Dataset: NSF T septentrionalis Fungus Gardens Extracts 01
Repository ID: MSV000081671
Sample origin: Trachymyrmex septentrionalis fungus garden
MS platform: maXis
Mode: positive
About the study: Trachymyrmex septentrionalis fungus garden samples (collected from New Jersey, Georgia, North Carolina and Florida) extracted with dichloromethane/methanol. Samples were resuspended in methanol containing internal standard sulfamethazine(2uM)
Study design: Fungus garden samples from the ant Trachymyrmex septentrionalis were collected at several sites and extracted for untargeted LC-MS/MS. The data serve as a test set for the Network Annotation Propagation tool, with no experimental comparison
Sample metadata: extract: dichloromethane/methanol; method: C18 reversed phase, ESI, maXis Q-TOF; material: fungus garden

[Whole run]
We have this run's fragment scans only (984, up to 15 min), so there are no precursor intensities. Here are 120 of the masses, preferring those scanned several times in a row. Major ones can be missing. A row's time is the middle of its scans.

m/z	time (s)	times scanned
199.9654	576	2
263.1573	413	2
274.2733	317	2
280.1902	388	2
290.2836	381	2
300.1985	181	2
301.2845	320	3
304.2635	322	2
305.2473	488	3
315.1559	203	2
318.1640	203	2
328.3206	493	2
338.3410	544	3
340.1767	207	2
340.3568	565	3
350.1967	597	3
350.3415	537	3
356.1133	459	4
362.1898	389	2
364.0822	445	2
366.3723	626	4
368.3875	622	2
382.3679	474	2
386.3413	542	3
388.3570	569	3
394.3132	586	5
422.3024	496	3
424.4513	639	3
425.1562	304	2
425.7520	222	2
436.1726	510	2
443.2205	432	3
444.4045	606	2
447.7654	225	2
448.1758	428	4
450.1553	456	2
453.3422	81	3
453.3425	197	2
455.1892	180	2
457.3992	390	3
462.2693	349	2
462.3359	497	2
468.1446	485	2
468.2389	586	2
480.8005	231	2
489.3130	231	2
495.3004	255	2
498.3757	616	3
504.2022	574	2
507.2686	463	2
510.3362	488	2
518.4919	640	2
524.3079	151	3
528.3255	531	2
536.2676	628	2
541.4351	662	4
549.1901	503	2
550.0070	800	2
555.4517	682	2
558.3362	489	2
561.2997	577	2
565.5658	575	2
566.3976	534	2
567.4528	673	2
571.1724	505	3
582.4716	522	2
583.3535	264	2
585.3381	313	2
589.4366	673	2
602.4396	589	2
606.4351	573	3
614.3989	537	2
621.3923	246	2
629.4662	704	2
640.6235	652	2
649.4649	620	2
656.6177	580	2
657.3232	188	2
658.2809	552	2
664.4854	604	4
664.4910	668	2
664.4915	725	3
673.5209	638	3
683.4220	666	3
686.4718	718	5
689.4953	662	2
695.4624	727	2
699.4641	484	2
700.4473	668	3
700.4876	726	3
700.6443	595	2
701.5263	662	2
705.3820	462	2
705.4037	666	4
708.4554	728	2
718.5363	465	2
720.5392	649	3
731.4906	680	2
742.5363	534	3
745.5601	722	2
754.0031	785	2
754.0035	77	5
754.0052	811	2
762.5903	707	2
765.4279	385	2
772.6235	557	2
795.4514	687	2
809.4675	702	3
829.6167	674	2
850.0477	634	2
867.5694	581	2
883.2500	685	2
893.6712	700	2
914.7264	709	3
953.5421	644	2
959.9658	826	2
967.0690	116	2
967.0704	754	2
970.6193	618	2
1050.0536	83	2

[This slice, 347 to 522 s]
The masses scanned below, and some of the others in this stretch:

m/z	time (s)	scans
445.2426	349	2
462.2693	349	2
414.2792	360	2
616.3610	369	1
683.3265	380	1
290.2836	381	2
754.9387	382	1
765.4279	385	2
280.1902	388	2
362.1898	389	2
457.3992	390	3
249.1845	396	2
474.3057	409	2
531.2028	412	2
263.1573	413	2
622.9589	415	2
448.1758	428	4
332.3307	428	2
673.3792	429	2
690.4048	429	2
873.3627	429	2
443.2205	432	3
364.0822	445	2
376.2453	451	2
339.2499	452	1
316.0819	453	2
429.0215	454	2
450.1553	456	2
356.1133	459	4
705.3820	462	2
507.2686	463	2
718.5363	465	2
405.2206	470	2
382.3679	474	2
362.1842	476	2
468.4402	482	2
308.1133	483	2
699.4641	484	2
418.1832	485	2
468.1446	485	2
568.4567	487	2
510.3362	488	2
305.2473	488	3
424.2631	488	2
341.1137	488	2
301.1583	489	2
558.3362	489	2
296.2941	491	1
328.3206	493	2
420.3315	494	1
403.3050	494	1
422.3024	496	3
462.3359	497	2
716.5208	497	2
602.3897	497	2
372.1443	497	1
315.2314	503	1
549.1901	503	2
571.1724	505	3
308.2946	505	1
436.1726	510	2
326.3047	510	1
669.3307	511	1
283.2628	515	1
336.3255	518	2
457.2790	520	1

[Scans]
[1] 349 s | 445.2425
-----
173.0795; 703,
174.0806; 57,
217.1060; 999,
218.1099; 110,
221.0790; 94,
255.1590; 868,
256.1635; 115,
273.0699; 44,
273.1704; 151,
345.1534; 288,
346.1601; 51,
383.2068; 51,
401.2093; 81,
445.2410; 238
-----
Composition C22H37O9+; not identified further. This ion alone may not settle the call.
Fragment ions:
217.1060: C10H17O5+
255.1590: C14H23O4+
273.1704: C14H25O5+
345.1534: C16H25O8+
383.2068: C20H31O7+ (loss of C2H6O2)
445.2410: precursor

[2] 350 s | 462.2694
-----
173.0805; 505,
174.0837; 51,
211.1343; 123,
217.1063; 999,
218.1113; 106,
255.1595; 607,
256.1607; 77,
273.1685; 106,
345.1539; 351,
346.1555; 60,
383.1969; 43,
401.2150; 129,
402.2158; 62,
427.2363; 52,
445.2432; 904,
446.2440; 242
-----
Ion C22H40NO9+, likely [M+NH4]+ of C22H36O9; structure open. Class: Carboxylic acids and derivatives.
Fragment ions:
173.0805: C8H13O4+
217.1063: C10H17O5+
255.1595: C14H23O4+
273.1685: C14H25O5+
345.1539: C16H25O8+
401.2150: C20H33O8+ (loss of C2H7NO)
445.2432: C22H37O9+ (loss of NH3)

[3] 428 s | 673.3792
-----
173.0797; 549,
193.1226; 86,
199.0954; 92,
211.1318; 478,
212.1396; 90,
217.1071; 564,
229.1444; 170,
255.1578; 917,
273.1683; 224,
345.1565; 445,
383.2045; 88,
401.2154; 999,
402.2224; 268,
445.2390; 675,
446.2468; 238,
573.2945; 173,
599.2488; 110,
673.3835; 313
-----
Composition C34H57O13+; not identified further. This ion alone may not settle the call.
Fragment ions:
173.0797: C8H13O4+
193.1226: C12H17O2+
199.0954: C10H15O4+
211.1318: C12H19O3+
217.1071: C10H17O5+
255.1578: C14H23O4+
273.1683: C14H25O5+
383.2045: C20H31O7+
401.2154: C20H33O8+
673.3835: precursor

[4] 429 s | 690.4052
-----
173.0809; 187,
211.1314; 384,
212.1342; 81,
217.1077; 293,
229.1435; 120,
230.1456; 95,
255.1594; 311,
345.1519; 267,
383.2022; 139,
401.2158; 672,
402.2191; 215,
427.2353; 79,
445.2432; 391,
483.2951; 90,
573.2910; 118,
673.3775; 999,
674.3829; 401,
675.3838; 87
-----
Composition C34H60NO13+; not identified further.
Fragment ions:
173.0809: C8H13O4+
217.1077: C10H17O5+
229.1435: C12H21O4+
255.1594: C14H23O4+
345.1519: C26H19N+•
401.2158: C20H33O8+
445.2432: C22H37O9+
483.2951: C26H43O8+
573.2910: C28H45O12+
673.3775: C34H57O13+ (loss of NH3)

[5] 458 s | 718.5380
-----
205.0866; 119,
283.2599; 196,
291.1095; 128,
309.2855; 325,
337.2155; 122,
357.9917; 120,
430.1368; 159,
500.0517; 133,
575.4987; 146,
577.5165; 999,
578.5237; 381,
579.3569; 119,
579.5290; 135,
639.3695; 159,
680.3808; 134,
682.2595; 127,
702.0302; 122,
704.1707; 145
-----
Fragments are those of a phosphatidylethanolamine. Mass fits PE 34:1, C39H76NO8P, as [M+H]+.
Fragment ions:
205.0866: C12H13O3+
337.2155: C23H29O2+
577.5165: C37H69O4+

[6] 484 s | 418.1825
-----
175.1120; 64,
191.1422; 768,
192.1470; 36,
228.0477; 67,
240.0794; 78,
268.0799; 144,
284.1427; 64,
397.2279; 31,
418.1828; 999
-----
Ranked ion formulas (unconfirmed): C18H32N3O4S2+ 0.11.

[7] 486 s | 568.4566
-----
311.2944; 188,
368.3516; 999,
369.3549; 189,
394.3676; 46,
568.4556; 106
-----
Ion C33H62NO6+, likely [M+H]+ of C33H61NO6; structure open.
Fragment ions:
311.2944: C20H39O2+
368.3516: C23H46NO2+
394.3676: C25H48NO2+
568.4556: precursor
Possible structures for C33H61NO6 [M+H]+ (probability):
21% CCCCCCCCCCCCCCCCCC(=O)OCCN1C(C)(C)CC(OC(=O)CCC(=O)O)CC1(C)C (in silico)
79% other

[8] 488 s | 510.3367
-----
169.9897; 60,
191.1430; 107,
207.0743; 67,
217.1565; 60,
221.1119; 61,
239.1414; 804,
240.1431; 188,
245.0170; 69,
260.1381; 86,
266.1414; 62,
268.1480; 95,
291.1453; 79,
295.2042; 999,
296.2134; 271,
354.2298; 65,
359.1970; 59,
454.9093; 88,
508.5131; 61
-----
Ion C35H44NO2+, likely [M+NH4]+ of C35H40O2; structure open. A better scan would help confirm this.
Fragment ions:
191.1430: C13H19O+
295.2042: C21H27O+
296.2134: C21H28O+•

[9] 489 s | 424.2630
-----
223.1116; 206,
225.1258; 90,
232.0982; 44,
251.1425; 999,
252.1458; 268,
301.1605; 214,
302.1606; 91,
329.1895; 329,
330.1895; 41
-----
Ranked ion formulas (unconfirmed): C22H38N3O3S+ 0.18.

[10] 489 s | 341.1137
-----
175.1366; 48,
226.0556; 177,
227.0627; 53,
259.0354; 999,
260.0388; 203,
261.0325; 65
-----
Ion C19H21N2S2+, likely [M+H]+ of C19H20N2S2; structure open. Class: Benzothiazoles.
Fragment ions:
226.0556: C13H10N2S+•
227.0627: C13H11N2S+
259.0354: C13H11N2S2+ (loss of C6H10)

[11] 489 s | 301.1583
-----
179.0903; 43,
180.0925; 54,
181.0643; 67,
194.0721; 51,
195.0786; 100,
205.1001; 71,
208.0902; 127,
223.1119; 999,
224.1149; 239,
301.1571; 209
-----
Neutral losses: C6H6 to 223.1119. Ranked ion formulas (unconfirmed): C22H21O+ 0.81. Assuming C22H21O+: fragments: 223.1119 C16H15O+, 205.1001 C16H13+, 181.0643 C13H9O+.

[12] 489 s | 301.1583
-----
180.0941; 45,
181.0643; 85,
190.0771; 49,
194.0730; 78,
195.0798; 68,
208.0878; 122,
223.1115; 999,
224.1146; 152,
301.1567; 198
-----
Composition C22H21O+; not identified further.
Fragment ions:
181.0643: C13H9O+
195.0798: C14H11O+
208.0878: C15H12O+•
223.1115: C16H15O+ (loss of C6H6)
301.1567: precursor

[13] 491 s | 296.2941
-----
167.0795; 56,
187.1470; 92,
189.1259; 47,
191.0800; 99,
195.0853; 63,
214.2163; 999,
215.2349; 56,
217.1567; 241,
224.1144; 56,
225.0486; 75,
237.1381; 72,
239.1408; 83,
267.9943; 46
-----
Tentative composition C19H38NO+.
Fragment ions:
214.2163: C13H28NO+ (loss of C6H10)

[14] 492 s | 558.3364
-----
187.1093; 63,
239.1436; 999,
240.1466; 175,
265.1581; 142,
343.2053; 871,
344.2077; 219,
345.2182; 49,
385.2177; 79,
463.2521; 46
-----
Tentative composition C39H44NO2+.
Fragment ions:
239.1436: C17H19O+
265.1581: C19H21O+
343.2053: C25H27O+
385.2177: C27H29O2+

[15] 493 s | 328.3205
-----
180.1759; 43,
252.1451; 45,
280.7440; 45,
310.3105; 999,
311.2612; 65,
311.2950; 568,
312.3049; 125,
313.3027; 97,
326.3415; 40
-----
Composition C20H42NO2+; not identified further. A better scan would help confirm this.
Fragment ions:
310.3105: C20H40NO+ (loss of H2O)
311.2950: C20H39O2+ (loss of NH3)

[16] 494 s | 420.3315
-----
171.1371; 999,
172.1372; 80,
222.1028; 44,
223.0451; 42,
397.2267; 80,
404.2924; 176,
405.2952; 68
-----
Tentative composition C22H46NO6+.
Fragment ions:
171.1371: C10H19O2+

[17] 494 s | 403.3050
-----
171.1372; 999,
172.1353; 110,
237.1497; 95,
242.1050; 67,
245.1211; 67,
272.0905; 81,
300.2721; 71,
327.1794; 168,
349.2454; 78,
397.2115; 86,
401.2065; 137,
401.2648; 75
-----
Tentative composition C22H43O6+.
Fragment ions:
171.1372: C10H19O2+
Possible structures for C22H42O6 [M+H]+ (probability):
17% Triethylene glycol bis(2-ethylhexanoate), CCCCC(CC)C(=O)OCCOCCOCCOC(=O)C(CC)CCCC
5% 2-[2-[2-(2-ethylhexanoyloxy)ethoxy]ethoxy]ethyl octanoate, CCCCCCCC(=O)OCCOCCOCCOC(=O)C(CC)CCCC
78% other

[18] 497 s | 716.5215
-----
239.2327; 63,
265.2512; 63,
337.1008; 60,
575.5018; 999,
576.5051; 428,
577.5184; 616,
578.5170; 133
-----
Fragments are those of a phosphatidylethanolamine. Mass fits PE 34:2, C39H74NO8P, as [M+H]+.
Fragment ions:
265.2512: C18H33O+
575.5018: C37H67O4+
577.5184: C37H69O4+

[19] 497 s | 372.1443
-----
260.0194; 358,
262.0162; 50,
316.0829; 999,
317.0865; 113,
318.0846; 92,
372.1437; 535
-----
Ion C21H26NOS2+, likely [M+H]+ of C21H25NOS2; structure open.
Fragment ions:
260.0194: C13H10NOS2+
316.0829: C17H18NOS2+ (loss of C4H8)
372.1437: precursor
Possible structures for C21H25NOS2 [M+H]+ (probability):
19% CC(C)(C)c1cc(Sc2nc3ccccc3s2)cc(C(C)(C)C)c1O (in silico)
4% CC(C)(C)c1cc(Sc2nc3ccccc3s2)c(O)c(C(C)(C)C)c1 (in silico)
77% other

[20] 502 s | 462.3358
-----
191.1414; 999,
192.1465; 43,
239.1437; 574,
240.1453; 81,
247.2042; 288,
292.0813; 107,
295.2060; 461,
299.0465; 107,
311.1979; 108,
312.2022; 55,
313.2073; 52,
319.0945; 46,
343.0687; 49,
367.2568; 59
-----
Ion C31H44NO2+, likely [M+NH4]+ of C31H40O2; structure open. A better scan would help confirm this.
Fragment ions:
239.1437: C17H19O+
247.2042: C17H27O+
295.2060: C21H27O+

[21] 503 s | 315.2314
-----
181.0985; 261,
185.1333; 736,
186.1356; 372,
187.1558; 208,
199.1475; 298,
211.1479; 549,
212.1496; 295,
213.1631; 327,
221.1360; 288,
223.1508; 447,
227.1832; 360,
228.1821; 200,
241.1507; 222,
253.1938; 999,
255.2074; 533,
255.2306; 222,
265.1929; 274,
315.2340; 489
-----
Ion C21H31O2+, likely [M+H]+ of C21H30O2; structure open. Some main peaks are unassigned, so the spectrum may be mixed.

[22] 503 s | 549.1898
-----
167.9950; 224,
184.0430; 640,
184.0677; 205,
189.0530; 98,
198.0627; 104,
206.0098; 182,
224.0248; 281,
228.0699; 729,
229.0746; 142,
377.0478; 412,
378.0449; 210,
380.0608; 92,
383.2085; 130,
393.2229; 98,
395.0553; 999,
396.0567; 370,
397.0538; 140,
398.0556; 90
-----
Tentative composition C27H37N2O4S3+.

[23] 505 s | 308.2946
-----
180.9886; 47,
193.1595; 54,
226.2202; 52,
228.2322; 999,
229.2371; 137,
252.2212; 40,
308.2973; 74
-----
Tentative composition C20H38NO+. A better scan would help confirm this.
Fragment ions:
193.1595: C13H21O+
228.2322: C14H30NO+ (loss of C6H8)
308.2973: precursor

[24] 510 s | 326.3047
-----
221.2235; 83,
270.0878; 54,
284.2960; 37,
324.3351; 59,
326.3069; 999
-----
Composition C20H40NO2+; not identified further.

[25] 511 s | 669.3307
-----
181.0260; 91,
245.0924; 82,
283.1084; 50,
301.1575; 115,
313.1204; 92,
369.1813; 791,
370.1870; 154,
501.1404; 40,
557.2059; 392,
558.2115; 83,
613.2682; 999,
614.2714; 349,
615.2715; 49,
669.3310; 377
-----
Tentative composition C34H55O9P2+. This ion alone may not settle the call.
Fragment ions:
181.0260: C5H10O5P+
245.0924: C11H18O4P+
283.1084: C14H20O4P+
313.1204: C15H22O5P+
369.1813: C19H30O5P+
557.2059: C26H39O9P2+
613.2682: C30H47O9P2+ (loss of C4H8)
669.3310: precursor

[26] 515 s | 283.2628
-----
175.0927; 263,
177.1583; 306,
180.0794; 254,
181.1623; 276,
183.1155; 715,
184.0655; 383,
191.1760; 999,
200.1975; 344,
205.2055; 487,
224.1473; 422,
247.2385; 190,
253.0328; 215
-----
Composition C18H35O2+; not identified further. A better scan would help confirm this. Some main peaks are unassigned, so the spectrum may be mixed.

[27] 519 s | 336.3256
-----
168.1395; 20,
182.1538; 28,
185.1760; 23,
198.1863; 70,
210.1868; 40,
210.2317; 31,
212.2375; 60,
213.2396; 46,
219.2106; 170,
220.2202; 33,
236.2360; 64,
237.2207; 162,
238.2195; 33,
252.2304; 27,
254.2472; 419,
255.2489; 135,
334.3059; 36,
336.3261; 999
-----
Composition C22H42NO+; not identified further. A better scan would help confirm this.
Fragment ions:
182.1538: C11H20NO+
212.2375: C14H30N+
219.2106: C16H27+
236.2360: C16H30N+
237.2207: C16H29O+ (loss of C6H13N)
254.2472: C16H32NO+ (loss of C6H10)
336.3261: precursor

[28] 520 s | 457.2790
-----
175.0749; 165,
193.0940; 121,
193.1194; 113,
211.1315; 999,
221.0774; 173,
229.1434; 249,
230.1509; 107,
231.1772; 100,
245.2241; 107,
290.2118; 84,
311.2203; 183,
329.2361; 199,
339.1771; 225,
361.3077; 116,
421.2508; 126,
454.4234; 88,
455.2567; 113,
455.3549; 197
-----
Tentative composition C24H41O8+.

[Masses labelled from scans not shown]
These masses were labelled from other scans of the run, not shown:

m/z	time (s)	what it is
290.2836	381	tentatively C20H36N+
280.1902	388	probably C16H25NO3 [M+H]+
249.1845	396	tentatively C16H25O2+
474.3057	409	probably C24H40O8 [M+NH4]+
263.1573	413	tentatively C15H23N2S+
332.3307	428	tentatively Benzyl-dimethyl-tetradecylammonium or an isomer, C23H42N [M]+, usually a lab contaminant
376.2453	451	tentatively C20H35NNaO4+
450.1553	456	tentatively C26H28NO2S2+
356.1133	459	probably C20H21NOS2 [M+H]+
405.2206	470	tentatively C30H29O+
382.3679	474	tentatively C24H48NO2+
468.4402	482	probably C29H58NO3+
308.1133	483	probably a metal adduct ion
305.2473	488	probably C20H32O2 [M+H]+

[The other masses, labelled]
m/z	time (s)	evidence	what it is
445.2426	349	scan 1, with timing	probably [M+H]+ of the molecule that gives 462.2693 (C22H36O9)
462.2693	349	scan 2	probably C22H36O9 [M+NH4]+
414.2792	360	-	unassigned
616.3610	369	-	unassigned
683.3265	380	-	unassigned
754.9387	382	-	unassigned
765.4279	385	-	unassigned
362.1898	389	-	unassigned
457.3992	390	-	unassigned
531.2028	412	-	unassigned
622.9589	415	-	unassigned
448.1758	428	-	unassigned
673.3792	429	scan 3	probably C34H57O13+
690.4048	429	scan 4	C34H60NO13+
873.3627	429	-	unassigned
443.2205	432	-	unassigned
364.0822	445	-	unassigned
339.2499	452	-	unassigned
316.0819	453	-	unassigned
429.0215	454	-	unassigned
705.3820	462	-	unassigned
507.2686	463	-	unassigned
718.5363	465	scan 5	PE 34:1, C39H76NO8P [M+H]+
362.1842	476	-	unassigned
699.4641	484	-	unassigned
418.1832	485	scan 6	unassigned
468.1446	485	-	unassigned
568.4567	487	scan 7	probably C33H61NO6 [M+H]+
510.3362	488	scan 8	probably C35H40O2 [M+NH4]+
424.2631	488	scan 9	unassigned
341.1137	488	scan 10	probably C19H20N2S2 [M+H]+
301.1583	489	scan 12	C22H21O+
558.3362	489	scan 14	tentatively C39H44NO2+
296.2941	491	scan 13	tentatively C19H38NO+
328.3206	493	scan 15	probably C20H42NO2+
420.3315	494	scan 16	tentatively C22H46NO6+
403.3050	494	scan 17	tentatively C22H43O6+
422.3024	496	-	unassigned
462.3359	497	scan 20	probably C31H40O2 [M+NH4]+
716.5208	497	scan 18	PE 34:2, C39H74NO8P [M+H]+
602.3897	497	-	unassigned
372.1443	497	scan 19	probably C21H25NOS2 [M+H]+
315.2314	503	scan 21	probably C21H30O2 [M+H]+ (the spectrum may be mixed)
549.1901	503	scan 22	tentatively C27H37N2O4S3+
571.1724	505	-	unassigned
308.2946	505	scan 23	tentatively C20H38NO+
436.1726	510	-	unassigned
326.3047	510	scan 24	probably C20H40NO2+
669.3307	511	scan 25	tentatively C34H55O9P2+
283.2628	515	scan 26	probably C18H35O2+ (the spectrum may be mixed)
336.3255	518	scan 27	probably C22H42NO+
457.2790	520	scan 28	tentatively C24H41O8+

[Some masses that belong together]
- At 349 s, 2 masses probably come from one molecule, C22H36O9: 462.2693 [M+NH4]+ and 445.2426 [M+H]+.